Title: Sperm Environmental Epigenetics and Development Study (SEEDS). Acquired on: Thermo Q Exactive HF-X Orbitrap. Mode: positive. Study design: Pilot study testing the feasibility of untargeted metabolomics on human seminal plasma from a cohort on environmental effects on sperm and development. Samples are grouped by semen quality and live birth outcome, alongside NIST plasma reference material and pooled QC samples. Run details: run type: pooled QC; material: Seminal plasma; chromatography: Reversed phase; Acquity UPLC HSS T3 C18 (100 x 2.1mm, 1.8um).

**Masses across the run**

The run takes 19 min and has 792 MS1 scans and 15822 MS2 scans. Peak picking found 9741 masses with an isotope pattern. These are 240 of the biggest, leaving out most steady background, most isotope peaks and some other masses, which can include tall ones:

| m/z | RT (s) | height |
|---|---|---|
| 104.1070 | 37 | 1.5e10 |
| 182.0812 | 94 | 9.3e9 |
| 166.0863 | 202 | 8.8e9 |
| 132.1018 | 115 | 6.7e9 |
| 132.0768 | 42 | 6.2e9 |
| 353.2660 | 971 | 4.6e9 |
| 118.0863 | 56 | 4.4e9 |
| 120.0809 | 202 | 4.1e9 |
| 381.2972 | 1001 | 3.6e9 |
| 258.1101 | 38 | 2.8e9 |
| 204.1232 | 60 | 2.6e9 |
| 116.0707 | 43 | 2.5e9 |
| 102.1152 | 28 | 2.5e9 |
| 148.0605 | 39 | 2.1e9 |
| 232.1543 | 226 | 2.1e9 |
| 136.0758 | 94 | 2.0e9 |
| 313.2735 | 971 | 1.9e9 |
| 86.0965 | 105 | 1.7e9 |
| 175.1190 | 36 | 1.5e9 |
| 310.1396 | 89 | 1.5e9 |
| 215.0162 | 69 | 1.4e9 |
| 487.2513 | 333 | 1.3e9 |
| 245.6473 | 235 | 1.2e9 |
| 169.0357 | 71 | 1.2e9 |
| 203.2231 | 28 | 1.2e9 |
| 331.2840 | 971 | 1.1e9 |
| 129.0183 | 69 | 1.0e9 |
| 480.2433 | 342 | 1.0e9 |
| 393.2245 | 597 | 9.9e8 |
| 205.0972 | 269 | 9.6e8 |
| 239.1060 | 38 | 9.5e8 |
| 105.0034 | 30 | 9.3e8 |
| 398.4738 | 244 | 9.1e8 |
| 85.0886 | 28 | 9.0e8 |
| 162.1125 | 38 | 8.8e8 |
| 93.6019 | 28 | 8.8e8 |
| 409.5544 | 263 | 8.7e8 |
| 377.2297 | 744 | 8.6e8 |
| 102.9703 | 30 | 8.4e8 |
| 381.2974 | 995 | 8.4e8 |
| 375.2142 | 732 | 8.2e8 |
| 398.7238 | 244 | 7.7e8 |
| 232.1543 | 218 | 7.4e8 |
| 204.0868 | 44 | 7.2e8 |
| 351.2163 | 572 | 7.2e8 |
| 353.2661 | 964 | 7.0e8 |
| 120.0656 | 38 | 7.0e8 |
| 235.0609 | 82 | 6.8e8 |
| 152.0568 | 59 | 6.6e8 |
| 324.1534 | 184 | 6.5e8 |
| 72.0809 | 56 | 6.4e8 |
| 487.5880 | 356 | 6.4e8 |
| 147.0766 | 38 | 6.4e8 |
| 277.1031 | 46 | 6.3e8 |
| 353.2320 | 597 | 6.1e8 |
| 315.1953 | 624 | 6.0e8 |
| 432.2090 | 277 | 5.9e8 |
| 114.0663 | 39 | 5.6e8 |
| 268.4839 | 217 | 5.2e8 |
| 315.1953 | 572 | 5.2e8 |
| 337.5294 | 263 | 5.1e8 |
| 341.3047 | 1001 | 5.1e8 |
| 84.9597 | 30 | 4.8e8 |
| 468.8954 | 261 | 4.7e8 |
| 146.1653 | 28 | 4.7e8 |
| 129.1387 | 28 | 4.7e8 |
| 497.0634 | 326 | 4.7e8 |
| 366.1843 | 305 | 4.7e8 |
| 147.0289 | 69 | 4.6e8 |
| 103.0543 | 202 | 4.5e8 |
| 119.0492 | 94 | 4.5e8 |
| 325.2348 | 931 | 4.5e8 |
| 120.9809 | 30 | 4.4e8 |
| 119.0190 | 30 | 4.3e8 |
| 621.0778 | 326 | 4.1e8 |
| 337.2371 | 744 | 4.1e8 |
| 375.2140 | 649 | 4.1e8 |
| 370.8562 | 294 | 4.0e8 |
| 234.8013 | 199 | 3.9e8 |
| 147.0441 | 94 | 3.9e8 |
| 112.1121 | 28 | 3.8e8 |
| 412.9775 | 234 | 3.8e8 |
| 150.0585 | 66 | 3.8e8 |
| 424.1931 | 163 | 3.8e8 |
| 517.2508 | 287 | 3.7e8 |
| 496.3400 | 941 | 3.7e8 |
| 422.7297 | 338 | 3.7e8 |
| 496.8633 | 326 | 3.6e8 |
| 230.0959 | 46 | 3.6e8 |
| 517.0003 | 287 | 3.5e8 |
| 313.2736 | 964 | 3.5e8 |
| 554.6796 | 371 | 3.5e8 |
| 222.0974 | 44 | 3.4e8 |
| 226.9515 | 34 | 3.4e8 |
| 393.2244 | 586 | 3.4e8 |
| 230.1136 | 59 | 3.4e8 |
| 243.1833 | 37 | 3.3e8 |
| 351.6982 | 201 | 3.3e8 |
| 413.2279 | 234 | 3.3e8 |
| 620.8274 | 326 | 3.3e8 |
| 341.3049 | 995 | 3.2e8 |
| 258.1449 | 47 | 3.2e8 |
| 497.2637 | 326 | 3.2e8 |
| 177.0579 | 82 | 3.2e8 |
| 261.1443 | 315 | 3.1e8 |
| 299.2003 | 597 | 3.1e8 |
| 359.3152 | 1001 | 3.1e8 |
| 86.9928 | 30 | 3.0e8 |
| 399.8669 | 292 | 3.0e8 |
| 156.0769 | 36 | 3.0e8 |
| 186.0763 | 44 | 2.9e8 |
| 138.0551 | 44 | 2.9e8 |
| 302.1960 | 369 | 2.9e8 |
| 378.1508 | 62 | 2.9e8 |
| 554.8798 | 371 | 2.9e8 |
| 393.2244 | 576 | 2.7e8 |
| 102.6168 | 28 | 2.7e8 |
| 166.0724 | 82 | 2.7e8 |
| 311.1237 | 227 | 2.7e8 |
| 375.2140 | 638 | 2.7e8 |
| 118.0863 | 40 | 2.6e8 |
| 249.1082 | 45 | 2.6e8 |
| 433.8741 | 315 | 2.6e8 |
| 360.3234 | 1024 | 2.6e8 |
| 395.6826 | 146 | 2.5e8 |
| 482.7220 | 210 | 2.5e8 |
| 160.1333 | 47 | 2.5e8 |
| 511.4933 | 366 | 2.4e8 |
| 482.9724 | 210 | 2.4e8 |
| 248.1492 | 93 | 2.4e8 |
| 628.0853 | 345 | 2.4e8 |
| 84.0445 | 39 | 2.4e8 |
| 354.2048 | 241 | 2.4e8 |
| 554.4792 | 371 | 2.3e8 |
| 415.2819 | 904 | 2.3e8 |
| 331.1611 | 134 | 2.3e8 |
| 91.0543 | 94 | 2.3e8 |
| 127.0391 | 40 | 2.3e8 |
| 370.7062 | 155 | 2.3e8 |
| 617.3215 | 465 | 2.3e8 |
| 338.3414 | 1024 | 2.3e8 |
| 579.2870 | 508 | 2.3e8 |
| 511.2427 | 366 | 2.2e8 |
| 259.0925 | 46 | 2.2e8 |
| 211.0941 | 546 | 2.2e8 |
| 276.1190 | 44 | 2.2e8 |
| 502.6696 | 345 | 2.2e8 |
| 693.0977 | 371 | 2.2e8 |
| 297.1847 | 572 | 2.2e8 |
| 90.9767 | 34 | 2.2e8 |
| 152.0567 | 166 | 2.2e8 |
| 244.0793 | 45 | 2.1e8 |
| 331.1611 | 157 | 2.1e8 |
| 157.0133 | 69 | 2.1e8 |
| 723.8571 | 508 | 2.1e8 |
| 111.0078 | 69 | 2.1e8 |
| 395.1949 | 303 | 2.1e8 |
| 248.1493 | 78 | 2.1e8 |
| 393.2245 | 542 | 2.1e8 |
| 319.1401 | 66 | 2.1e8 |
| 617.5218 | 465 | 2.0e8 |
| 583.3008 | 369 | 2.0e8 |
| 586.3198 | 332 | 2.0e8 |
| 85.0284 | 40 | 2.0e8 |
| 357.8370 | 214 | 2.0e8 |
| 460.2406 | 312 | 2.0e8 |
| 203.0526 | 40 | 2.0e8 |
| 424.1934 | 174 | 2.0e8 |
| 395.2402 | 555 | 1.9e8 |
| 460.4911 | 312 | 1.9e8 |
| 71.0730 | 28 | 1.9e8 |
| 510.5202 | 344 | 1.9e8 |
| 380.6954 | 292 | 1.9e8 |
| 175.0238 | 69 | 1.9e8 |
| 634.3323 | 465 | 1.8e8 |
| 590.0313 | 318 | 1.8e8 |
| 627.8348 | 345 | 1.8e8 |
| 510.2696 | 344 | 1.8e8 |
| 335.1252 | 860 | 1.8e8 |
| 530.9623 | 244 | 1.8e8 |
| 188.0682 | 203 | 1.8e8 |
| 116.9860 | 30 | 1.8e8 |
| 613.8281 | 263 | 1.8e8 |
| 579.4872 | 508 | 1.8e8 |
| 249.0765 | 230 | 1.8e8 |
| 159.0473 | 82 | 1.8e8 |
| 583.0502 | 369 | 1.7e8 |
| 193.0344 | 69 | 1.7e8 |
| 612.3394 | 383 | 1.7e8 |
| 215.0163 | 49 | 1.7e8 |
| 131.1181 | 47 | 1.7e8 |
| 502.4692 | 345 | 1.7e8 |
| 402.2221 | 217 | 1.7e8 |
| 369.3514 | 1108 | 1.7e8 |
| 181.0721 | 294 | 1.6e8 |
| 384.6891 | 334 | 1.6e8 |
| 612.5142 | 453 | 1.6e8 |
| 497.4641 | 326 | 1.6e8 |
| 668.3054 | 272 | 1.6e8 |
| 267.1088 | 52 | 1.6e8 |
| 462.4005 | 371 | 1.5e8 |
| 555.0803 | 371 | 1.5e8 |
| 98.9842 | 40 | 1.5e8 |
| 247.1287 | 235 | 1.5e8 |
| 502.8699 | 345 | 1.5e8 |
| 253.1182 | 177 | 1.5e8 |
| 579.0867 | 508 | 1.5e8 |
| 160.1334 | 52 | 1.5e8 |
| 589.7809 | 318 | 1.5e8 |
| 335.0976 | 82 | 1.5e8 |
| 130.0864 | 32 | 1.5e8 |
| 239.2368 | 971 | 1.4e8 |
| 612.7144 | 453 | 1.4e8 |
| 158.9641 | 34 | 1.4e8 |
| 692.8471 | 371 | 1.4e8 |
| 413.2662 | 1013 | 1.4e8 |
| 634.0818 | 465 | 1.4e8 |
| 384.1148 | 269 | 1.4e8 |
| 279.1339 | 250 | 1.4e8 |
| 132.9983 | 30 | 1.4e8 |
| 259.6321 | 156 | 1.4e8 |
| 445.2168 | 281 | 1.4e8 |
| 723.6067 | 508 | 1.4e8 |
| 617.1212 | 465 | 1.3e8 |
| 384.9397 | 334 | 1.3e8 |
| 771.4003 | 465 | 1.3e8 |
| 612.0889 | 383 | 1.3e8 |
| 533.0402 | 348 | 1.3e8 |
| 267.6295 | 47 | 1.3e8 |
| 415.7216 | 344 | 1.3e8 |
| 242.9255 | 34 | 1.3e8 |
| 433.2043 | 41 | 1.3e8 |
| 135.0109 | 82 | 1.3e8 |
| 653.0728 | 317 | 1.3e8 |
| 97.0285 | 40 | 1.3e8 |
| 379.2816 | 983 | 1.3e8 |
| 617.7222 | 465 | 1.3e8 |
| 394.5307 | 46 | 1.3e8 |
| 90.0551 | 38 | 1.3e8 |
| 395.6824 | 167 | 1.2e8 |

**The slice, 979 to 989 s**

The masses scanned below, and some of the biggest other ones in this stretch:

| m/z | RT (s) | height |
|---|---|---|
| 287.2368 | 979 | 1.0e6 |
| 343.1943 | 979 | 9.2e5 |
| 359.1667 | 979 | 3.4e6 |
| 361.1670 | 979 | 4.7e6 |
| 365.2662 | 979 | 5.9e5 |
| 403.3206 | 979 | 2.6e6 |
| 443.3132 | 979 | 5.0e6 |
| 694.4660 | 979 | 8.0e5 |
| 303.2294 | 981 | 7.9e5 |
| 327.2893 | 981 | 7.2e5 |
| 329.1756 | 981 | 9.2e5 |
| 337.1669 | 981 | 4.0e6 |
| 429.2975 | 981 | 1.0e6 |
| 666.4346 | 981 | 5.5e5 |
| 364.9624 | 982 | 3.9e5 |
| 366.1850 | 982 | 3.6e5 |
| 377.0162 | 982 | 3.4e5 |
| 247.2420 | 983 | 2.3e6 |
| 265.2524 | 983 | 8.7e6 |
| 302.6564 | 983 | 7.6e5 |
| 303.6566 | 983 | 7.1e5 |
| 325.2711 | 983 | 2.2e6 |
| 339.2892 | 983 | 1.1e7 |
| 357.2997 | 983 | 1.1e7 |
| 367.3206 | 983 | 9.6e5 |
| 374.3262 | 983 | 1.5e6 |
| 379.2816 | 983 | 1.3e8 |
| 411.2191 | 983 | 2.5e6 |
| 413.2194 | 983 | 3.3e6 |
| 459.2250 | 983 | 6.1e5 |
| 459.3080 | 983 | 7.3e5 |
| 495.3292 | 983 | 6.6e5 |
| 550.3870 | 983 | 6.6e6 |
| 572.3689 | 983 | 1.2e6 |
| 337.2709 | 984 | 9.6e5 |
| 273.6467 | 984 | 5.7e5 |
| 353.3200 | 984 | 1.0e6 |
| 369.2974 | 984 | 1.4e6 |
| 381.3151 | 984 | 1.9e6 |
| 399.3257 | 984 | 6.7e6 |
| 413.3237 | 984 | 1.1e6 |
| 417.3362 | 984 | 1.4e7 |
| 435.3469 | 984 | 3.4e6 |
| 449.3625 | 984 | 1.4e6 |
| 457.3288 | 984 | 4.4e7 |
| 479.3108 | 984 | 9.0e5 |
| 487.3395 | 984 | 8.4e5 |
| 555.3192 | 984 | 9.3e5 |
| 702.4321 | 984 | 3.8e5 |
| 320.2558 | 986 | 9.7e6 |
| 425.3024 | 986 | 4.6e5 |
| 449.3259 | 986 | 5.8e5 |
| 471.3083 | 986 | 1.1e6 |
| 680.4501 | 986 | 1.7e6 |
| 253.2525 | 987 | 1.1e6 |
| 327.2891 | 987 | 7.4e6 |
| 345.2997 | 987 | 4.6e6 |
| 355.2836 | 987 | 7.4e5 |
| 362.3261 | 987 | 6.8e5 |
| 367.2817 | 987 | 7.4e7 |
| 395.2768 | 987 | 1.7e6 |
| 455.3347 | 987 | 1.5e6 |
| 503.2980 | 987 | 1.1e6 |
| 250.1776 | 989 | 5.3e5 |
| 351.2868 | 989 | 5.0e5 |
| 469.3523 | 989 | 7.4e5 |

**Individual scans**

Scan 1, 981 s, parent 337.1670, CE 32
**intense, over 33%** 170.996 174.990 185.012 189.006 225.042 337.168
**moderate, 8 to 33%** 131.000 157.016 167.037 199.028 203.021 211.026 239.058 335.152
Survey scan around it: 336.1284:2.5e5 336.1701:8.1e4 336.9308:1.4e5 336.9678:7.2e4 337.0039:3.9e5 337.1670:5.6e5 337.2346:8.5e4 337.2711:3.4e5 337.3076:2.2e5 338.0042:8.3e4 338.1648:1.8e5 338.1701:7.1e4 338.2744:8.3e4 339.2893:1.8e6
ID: Reads as metal adduct ion. The spectrum may be mixed.

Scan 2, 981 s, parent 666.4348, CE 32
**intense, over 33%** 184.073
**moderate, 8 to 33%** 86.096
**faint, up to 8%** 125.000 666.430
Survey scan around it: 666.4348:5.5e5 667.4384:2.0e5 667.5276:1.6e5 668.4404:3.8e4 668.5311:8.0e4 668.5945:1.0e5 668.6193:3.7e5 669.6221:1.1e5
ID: Tentatively the lipid PC 25:1;O2 (C33H64NO10P, [M+H]+).
Peaks:
- 86.096: C5H12N+
- 125.000: C2H6O4P+
- 184.073: C5H15NO4P+
- 666.430: C33H65NO10P+ (precursor)

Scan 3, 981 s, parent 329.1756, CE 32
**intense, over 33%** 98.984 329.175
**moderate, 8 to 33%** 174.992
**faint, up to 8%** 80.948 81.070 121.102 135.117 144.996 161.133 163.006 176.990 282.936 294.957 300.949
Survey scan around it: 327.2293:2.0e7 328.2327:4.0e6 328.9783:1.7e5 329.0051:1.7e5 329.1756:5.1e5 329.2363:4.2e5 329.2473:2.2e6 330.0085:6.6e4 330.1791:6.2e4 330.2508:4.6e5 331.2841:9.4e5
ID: By mass alone: 161.133 C12H17+, 135.117 C10H15+, 121.102 C9H13+, 81.070 C6H9+. The spectrum may be mixed.

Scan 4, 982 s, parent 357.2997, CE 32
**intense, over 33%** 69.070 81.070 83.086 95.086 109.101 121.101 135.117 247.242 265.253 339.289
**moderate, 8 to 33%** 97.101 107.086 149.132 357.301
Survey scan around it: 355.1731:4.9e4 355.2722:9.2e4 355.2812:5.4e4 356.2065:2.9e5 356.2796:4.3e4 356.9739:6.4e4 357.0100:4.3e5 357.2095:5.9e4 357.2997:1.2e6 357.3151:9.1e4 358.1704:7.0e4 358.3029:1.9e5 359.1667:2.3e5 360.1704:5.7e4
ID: C21H40O4, seen as [M+H]+: MG 18:1. The chain is known only by its carbons and double bonds. Belongs to monoacylglycerol.
Peaks:
- 69.070: C5H9+
- 81.070: C6H9+
- 83.086: C6H11+
- 95.086: C7H11+
- 97.101: C7H13+
- 107.086: C8H11+
- 109.101: C8H13+
- 121.101: C9H13+
- 135.117: C10H15+
- 149.132: C11H17+
- 247.242: C18H31+
- 265.253: C18H33O+ loss of C3H8O3
- 339.289: C21H39O3+ loss of H2O
- 357.301: C21H41O4+ (precursor)

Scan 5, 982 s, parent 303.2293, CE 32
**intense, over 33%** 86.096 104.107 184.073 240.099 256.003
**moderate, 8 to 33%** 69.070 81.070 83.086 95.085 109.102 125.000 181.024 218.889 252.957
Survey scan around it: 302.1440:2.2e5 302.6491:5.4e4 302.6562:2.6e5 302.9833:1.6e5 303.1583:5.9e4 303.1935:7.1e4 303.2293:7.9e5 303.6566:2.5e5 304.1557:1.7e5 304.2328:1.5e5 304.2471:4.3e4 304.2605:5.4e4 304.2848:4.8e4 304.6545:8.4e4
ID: By mass alone: 109.102 C8H13+, 104.107 C5H14NO+, 95.085 C7H11+, 86.096 C5H12N+, 83.086 C6H11+, 81.070 C6H9+, 69.070 C5H9+. Commonly read as 104.107 (choline), though other structures fit. The spectrum may be mixed.

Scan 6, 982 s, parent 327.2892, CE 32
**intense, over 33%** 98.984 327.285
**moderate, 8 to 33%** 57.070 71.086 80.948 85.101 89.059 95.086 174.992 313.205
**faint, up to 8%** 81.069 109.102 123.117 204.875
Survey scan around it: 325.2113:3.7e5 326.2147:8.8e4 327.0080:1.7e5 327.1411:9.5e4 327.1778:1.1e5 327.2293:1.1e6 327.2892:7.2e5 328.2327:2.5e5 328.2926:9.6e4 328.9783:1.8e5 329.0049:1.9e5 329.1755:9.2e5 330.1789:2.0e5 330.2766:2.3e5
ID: By mass alone: 109.102 C8H13+, 95.086 C7H11+, 89.059 C4H9O2+, 85.101 C6H13+, 81.069 C6H9+, 71.086 C5H11+, 57.070 C4H9+. The spectrum may be mixed.

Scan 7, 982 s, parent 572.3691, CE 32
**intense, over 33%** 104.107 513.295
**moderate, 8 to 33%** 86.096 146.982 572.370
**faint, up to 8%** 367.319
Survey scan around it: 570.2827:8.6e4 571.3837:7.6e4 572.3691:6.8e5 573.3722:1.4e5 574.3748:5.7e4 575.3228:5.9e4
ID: Ion C28H56NNaO7P+, likely [M+Na]+ of C28H56NO7P; structure open. Class: Glycerophospholipids.
Peaks:
- 86.096: C5H12N+
- 104.107: C5H14NO+
- 146.982: C2H5NaO4P+
- 367.319: C21H44NaO3+
- 513.295: C25H47NaO7P+ loss of C3H9N
- 572.370: C28H56NNaO7P+ (precursor)

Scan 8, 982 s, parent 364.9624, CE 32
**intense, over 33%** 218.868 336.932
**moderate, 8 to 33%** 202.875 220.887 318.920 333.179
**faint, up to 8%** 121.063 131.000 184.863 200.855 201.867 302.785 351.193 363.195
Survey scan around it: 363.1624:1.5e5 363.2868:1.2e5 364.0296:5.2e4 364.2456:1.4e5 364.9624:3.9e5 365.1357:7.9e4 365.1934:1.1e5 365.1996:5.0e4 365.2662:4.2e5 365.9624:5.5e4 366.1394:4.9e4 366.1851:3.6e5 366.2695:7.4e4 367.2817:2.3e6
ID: Reads as inorganic or metal-containing ion. The spectrum may be mixed.

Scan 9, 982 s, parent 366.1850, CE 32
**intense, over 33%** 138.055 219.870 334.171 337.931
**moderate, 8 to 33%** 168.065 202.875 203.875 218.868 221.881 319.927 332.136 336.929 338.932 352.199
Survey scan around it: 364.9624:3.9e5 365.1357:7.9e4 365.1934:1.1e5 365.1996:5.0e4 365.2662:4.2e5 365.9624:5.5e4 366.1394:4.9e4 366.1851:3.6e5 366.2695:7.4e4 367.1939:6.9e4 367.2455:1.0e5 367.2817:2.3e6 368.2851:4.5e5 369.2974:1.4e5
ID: Probably not a sample metabolite as such: iron adduct ion, FeC14H35N4OCl+. This scan alone may not settle the call.

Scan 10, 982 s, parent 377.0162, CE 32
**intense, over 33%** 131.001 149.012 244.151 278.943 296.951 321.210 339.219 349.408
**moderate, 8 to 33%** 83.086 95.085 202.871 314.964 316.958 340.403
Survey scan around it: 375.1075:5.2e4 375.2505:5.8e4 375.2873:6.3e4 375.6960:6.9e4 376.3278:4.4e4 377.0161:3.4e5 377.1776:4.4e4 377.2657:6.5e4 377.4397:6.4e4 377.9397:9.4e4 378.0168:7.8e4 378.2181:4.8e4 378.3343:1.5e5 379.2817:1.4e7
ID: Reads as inorganic or metal-containing ion. This scan alone may not settle the call.

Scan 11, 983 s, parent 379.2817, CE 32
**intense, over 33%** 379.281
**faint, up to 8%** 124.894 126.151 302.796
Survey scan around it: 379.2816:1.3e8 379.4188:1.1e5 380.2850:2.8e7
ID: Comes out with scan 4, and the two masses fit one molecule, C21H40O4, as [M+H]+ there and [M+Na]+ here. So this ion is probably C21H40NaO4+.

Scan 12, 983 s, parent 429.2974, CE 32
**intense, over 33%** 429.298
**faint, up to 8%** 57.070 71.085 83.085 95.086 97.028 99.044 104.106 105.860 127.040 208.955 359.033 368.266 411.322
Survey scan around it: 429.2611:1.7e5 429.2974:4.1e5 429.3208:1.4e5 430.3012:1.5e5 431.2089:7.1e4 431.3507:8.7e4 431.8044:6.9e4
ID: Tentatively the lipid MG 22:4 (C25H42O4, [M+Na]+). Another ion of the same compound would help confirm this.
Peaks:
- 57.070: C4H9+
- 71.085: C5H11+
- 83.085: C6H11+
- 95.086: C7H11+
- 97.028: C5H5O2+
- 99.044: C5H7O2+
- 127.040: C6H7O3+
- 429.298: C25H42NaO4+ (precursor)

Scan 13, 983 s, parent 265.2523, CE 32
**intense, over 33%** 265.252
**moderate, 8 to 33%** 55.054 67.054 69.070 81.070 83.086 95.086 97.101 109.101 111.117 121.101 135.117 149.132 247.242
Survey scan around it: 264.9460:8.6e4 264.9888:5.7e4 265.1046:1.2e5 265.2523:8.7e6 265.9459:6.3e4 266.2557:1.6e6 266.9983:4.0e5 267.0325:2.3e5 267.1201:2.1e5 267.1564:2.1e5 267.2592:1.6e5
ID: The ion is C18H33O+. Class: Fatty Acyls.
Peaks:
- 55.054: C4H7+
- 67.054: C5H7+
- 69.070: C5H9+
- 81.070: C6H9+
- 83.086: C6H11+
- 95.086: C7H11+
- 97.101: C7H13+
- 109.101: C8H13+
- 111.117: C8H15+
- 121.101: C9H13+
- 135.117: C10H15+
- 149.132: C11H17+
- 247.242: C18H31+ loss of H2O
- 265.252: C18H33O+ (precursor)

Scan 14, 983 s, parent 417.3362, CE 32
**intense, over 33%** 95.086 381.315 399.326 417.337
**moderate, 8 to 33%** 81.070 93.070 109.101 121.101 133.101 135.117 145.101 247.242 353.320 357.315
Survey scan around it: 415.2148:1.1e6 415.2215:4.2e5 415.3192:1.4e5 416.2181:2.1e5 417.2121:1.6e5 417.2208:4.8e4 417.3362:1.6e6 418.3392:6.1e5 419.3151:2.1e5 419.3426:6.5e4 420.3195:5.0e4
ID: Level 3: related to the [M+H-H2O]+ ion of cholestan-6-oxo-3,5-diol (LMST01010126), CC(C)CCCC(C)C1CCC2C3CC(=O)C4(O)CC(O)CCC4(C)C3CCC12C, with +O (+15.9949 Da). That gives C27H45O3+. The link is tentative.
Peaks:
- 81.070: C6H9+
- 93.070: C7H9+
- 95.086: C7H11+
- 109.101: C8H13+
- 121.101: C9H13+
- 133.101: C10H13+
- 135.117: C10H15+
- 145.101: C11H13+
- 381.315: C27H41O+ loss of 2 H2O
- 399.326: C27H43O2+ loss of H2O
- 417.337: C27H45O3+ (precursor)

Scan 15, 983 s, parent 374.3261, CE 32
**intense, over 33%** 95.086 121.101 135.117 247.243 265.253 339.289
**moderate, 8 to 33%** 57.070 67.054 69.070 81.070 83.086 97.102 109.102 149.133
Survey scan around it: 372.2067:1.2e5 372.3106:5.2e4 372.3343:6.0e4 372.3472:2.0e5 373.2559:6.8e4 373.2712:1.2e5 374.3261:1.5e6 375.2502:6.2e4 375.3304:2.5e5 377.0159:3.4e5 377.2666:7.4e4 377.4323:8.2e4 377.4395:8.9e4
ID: Appears at about the same time as scan 4, and the two masses fit one molecule, C21H40O4, as [M+H]+ there and [M+NH4]+ here. The ion is then C21H44NO4+.
Peaks:
- 57.070: C4H9+
- 67.054: C5H7+
- 69.070: C5H9+
- 81.070: C6H9+
- 83.086: C6H11+
- 95.086: C7H11+
- 97.102: C7H13+
- 109.102: C8H13+
- 121.101: C9H13+
- 135.117: C10H15+
- 149.133: C11H17+
- 265.253: C18H33O+
- 339.289: C21H39O3+ loss of H2O + NH3

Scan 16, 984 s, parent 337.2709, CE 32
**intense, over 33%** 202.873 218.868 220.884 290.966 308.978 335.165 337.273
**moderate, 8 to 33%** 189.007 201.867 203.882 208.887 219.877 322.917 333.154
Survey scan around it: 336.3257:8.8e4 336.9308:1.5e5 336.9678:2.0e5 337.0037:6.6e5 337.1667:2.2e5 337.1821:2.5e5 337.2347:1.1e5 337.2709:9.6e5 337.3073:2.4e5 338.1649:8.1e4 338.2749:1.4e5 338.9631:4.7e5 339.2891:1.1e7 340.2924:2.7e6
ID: No confident match or formula. The spectrum may be mixed.

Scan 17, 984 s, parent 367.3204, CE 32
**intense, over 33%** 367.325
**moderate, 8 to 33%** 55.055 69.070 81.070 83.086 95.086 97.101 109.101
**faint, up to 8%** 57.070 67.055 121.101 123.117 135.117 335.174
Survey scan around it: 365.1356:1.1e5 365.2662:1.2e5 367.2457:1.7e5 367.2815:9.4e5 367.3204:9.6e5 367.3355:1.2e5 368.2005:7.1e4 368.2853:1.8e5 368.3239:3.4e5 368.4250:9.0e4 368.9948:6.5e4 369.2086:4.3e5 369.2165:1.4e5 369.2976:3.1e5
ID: Candidate ion formulas, none certain: C23H43O3+ 0.96. Under C23H43O3+: fragments: 135.117 C10H15+, 123.117 C9H15+, 121.101 C9H13+, 109.101 C8H13+, 97.101 C7H13+, 95.086 C7H11+, 83.086 C6H11+, 81.070 C6H9+, 69.070 C5H9+, 67.055 C5H7+, 57.070 C4H9+, 55.055 C4H7+. The spectrum may be mixed.

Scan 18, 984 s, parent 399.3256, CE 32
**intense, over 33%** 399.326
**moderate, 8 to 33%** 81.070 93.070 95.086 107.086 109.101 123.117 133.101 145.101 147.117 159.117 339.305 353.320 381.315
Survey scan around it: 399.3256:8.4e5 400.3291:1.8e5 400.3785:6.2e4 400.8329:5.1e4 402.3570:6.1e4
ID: Appears at about the same time as scan 14, and together they fit one molecule, C27H44O3, as [M+H]+ there and [M+H-H2O]+ here. That would make the ion C27H43O2+.
Peaks:
- 81.070: C6H9+
- 93.070: C7H9+
- 95.086: C7H11+
- 107.086: C8H11+
- 109.101: C8H13+
- 123.117: C9H15+
- 133.101: C10H13+
- 145.101: C11H13+
- 147.117: C11H15+
- 159.117: C12H15+
- 339.305: C25H39+ loss of C2H4O2
- 353.320: C26H41+ loss of CH2O2
- 381.315: C27H41O+ loss of H2O
- 399.326: C27H43O2+ (precursor)

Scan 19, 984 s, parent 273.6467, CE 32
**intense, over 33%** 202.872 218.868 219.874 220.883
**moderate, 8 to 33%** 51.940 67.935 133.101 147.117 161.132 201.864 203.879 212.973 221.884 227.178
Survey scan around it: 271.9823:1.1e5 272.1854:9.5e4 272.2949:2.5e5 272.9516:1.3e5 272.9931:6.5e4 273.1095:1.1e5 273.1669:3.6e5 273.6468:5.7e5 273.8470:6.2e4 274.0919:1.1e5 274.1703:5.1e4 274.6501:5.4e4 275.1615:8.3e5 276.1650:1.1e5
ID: No confident match or formula. The spectrum may be mixed.

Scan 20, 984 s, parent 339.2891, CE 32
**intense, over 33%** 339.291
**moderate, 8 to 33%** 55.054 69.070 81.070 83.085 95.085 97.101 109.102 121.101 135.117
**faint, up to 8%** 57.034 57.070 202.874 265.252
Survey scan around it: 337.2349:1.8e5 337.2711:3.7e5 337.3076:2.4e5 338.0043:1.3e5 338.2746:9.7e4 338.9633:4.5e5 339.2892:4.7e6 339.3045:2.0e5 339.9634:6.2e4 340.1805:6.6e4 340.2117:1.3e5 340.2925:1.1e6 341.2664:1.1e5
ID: Appears at about the same time as scan 4, and the two masses fit one molecule, C21H40O4, as [M+H]+ there and [M+H-H2O]+ here. So this ion is probably C21H39O3+.
Peaks:
- 55.054: C4H7+
- 57.034: C3H5O+
- 57.070: C4H9+
- 69.070: C5H9+
- 81.070: C6H9+
- 83.085: C6H11+
- 95.085: C7H11+
- 97.101: C7H13+
- 109.102: C8H13+
- 121.101: C9H13+
- 135.117: C10H15+
- 339.291: C21H39O3+ (precursor)

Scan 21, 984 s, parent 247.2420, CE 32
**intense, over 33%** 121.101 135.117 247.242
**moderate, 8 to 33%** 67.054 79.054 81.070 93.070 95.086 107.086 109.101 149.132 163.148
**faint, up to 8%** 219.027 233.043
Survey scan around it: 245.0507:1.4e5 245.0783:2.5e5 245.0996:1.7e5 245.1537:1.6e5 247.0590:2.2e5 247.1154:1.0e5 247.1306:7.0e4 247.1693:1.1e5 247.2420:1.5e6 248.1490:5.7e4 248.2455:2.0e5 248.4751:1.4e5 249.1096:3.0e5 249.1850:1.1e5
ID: Comes out with scan 13, whose fragments include this mass, so it may be a piece formed before the scan. From this scan alone: The ion is C18H31+.
Peaks:
- 67.054: C5H7+
- 79.054: C6H7+
- 81.070: C6H9+
- 93.070: C7H9+
- 95.086: C7H11+
- 107.086: C8H11+
- 109.101: C8H13+
- 121.101: C9H13+
- 135.117: C10H15+
- 149.132: C11H17+ loss of C7H14
- 163.148: C12H19+ loss of C6H12
- 247.242: C18H31+ (precursor)

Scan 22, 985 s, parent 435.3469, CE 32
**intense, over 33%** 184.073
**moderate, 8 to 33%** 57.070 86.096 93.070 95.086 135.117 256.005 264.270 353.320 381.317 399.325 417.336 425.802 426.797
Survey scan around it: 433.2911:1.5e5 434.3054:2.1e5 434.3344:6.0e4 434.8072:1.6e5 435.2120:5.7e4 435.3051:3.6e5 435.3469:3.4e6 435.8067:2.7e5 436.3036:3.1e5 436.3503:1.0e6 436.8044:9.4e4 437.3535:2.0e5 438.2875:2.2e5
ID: Neutral losses: H2O to 417.336. By mass alone: 135.117 C10H15+, 95.086 C7H11+, 93.070 C7H9+, 86.096 C5H12N+, 57.070 C4H9+.

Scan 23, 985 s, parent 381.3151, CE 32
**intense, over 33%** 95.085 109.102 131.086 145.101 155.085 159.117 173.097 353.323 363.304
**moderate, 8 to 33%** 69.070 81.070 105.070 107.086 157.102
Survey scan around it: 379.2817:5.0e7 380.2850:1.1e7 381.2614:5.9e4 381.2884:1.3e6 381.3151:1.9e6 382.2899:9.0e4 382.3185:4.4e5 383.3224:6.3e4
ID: Appears at about the same time as scan 14, and the two masses fit one molecule, C27H44O3, as [M+H]+ there and [M+H-2H2O]+ here. Going by this scan only: Neutral losses: H2O to 363.304. Candidate ion formulas, none certain: C27H41O+ 0.96. Under C27H41O+: assigned ions: 363.304 C27H39+, 173.097 C12H13O+, 159.117 C12H15+, 157.102 C12H13+, 155.085 C12H11+, 145.101 C11H13+, 131.086 C10H11+, 109.102 C8H13+, 107.086 C8H11+, 105.070 C8H9+, 95.085 C7H11+, 81.070 C6H9+, 69.070 C5H9+.

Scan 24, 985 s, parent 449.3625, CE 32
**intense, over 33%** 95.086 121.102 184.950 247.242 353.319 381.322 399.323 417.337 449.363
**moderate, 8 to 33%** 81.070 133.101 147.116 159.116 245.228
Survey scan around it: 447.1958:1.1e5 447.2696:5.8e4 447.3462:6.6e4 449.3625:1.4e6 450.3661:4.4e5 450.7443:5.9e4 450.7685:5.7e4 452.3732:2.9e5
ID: The ion is C28H49O4+.
Peaks:
- 81.070: C6H9+
- 95.086: C7H11+
- 121.102: C9H13+
- 133.101: C10H13+
- 147.116: C11H15+
- 159.116: C12H15+
- 245.228: C18H29+
- 247.242: C18H31+
- 417.337: C27H45O3+ loss of CH4O
- 449.363: C28H49O4+ (precursor)

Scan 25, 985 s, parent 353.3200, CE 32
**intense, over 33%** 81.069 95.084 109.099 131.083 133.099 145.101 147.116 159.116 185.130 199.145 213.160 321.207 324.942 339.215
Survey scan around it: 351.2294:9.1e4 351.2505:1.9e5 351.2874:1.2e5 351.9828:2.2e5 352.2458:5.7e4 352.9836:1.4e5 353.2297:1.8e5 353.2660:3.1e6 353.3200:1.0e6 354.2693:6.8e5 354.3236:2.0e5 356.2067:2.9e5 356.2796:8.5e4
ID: Comes out with scan 14, whose fragments include this mass, so it may be a piece broken off in the ion source. Going by this scan only: By mass alone: 145.101 C11H13+. The spectrum may be mixed.

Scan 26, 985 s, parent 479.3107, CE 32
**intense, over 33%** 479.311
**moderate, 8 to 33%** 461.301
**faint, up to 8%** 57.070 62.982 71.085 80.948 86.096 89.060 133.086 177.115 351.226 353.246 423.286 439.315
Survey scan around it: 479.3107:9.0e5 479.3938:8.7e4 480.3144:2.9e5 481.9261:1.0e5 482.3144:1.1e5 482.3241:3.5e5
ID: Neutral losses: H2O to 461.301. By mass alone: 133.086 C6H13O3+, 89.060 C4H9O2+, 86.096 C5H12N+, 71.085 C5H11+, 57.070 C4H9+. Commonly read as 133.086 (polyethylene glycol unit), 89.060 (polyethylene glycol unit), though other structures fit. Candidate ion formulas, none certain: C24H44N2NaO6+ 0.27.

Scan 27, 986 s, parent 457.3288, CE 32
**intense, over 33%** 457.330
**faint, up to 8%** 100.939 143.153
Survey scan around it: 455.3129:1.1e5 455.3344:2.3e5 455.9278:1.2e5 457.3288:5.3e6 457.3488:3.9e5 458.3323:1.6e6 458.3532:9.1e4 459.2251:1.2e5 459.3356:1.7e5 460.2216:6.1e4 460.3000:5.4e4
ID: The ion is C27H46NaO4+. Another ion of the same compound would help confirm this.

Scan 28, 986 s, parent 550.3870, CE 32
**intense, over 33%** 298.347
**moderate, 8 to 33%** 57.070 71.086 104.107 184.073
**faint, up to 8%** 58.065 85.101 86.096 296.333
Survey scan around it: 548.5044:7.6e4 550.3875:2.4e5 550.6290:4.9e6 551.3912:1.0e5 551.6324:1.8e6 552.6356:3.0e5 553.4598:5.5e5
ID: Comes out with scan 7, and the two masses fit one molecule, C28H56NO7P, as [M+Na]+ there and [M+H]+ here. That would make the ion C28H57NO7P+.
Peaks:
- 57.070: C4H9+
- 58.065: C3H8N+
- 71.086: C5H11+
- 85.101: C6H13+
- 86.096: C5H12N+
- 104.107: C5H14NO+
- 184.073: C5H15NO4P+
- 298.347: C20H44N+

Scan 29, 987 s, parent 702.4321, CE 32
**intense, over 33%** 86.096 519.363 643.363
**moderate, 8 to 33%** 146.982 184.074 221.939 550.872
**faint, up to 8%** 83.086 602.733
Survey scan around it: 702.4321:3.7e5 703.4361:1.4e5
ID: The ion is C34H66NNaO10P+. Another ion of the same compound would help confirm this.

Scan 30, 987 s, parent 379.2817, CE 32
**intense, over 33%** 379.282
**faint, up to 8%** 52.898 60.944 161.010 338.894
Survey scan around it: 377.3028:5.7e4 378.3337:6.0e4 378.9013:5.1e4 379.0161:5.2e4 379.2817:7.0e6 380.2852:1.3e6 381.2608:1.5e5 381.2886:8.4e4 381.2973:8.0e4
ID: Elutes with scan 4, and the two masses fit one molecule, C21H40O4, as [M+H]+ there and [M+Na]+ here. So this ion is probably C21H40NaO4+.

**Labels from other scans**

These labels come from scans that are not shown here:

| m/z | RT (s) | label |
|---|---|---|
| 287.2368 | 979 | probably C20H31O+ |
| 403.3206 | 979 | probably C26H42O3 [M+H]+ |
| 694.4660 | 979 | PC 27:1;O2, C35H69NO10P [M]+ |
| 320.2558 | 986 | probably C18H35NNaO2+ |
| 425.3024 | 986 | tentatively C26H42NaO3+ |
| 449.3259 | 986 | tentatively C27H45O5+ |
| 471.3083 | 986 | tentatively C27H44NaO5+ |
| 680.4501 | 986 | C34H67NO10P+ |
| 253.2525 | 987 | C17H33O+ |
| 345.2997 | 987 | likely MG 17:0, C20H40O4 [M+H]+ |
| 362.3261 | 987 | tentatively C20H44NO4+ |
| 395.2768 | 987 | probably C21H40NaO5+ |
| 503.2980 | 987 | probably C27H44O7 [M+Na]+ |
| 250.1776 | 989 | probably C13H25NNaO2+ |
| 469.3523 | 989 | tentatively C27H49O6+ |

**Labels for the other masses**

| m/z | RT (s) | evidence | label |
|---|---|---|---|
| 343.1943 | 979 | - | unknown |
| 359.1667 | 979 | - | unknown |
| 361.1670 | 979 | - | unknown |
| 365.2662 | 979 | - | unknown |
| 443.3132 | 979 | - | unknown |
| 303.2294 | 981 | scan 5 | unknown |
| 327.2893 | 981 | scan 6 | unknown |
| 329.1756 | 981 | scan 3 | unknown |
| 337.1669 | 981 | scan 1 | probably a metal adduct ion |
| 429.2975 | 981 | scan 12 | tentatively MG 22:4, C25H42O4 [M+Na]+ |
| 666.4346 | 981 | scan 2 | tentatively PC 25:1;O2, C33H64NO10P [M+H]+ |
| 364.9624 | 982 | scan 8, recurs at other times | probably an inorganic or metal-containing ion (perhaps background, or a peak's tail) |
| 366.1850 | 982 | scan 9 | probably an iron adduct ion |
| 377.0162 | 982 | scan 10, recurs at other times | probably an inorganic or metal-containing ion (perhaps background, or a peak's tail) |
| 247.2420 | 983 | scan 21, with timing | C18H31+, probably an in-source fragment of the molecule that gives 265.2524 (C18H33O+) |
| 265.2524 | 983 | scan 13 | C18H33O+ |
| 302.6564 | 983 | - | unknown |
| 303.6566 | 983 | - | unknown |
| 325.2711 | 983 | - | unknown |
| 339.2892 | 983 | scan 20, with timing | probably [M+H-H2O]+ of the molecule that gives 357.2997 (putatively MG 18:1) |
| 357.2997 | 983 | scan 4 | putatively MG 18:1, C21H40O4 [M+H]+ |
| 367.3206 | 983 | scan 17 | unknown |
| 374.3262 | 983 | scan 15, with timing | probably [M+NH4]+ of the molecule that gives 357.2997 (putatively MG 18:1) |
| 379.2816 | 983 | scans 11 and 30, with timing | probably [M+Na]+ of the molecule that gives 357.2997 (putatively MG 18:1) |
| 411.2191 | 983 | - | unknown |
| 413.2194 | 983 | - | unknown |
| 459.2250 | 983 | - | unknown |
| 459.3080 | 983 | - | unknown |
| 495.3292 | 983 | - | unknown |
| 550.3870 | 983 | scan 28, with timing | probably [M+H]+ of the molecule that gives 572.3689 (C28H56NO7P) |
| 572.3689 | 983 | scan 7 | probably C28H56NO7P [M+Na]+ |
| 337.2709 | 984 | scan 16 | unknown |
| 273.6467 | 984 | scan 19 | unknown |
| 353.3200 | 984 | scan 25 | unknown |
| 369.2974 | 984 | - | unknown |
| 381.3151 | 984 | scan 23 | unknown |
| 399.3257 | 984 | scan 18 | C27H43O2+ |
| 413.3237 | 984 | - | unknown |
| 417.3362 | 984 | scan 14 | C27H45O3+ |
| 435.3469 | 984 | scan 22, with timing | probably [M+H]+ of the molecule that gives 457.3288 (C27H46O4) |
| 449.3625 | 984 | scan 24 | C28H49O4+ |
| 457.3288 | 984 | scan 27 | probably C27H46NaO4+, which with 435.3469 and 479.3108 fits [M+Na]+ of C27H46O4 |
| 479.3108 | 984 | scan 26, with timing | probably [M+2Na-H]+ of the molecule that gives 457.3288 (C27H46O4) |
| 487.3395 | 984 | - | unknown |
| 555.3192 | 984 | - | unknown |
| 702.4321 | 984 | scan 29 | probably C34H66NNaO10P+ |
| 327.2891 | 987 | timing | probably [M+H-H2O]+ of the molecule that gives 345.2997 (likely MG 17:0) |
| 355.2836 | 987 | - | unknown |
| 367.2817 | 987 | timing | probably [M+Na]+ of the molecule that gives 345.2997 (likely MG 17:0) |
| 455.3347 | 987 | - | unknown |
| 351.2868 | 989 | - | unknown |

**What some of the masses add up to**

- At 983 s, 4 masses probably come from one molecule, putatively MG 18:1 (C21H40O4): 357.2997 [M+H]+, 379.2816 [M+Na]+, 374.3262 [M+NH4]+ and 339.2892 [M+H-H2O]+.
- At 983 s, 2 masses probably come from one molecule, C28H56NO7P: 572.3689 [M+Na]+ and 550.3870 [M+H]+.
- At 984 s, 3 masses probably come from one molecule, C27H46O4: 457.3288 [M+Na]+, 435.3469 [M+H]+ and 479.3108 [M+2Na-H]+.
- At 987 s, 3 masses probably come from one molecule, likely MG 17:0 (C20H40O4): 345.2997 [M+H]+, 367.2817 [M+Na]+ and 327.2891 [M+H-H2O]+.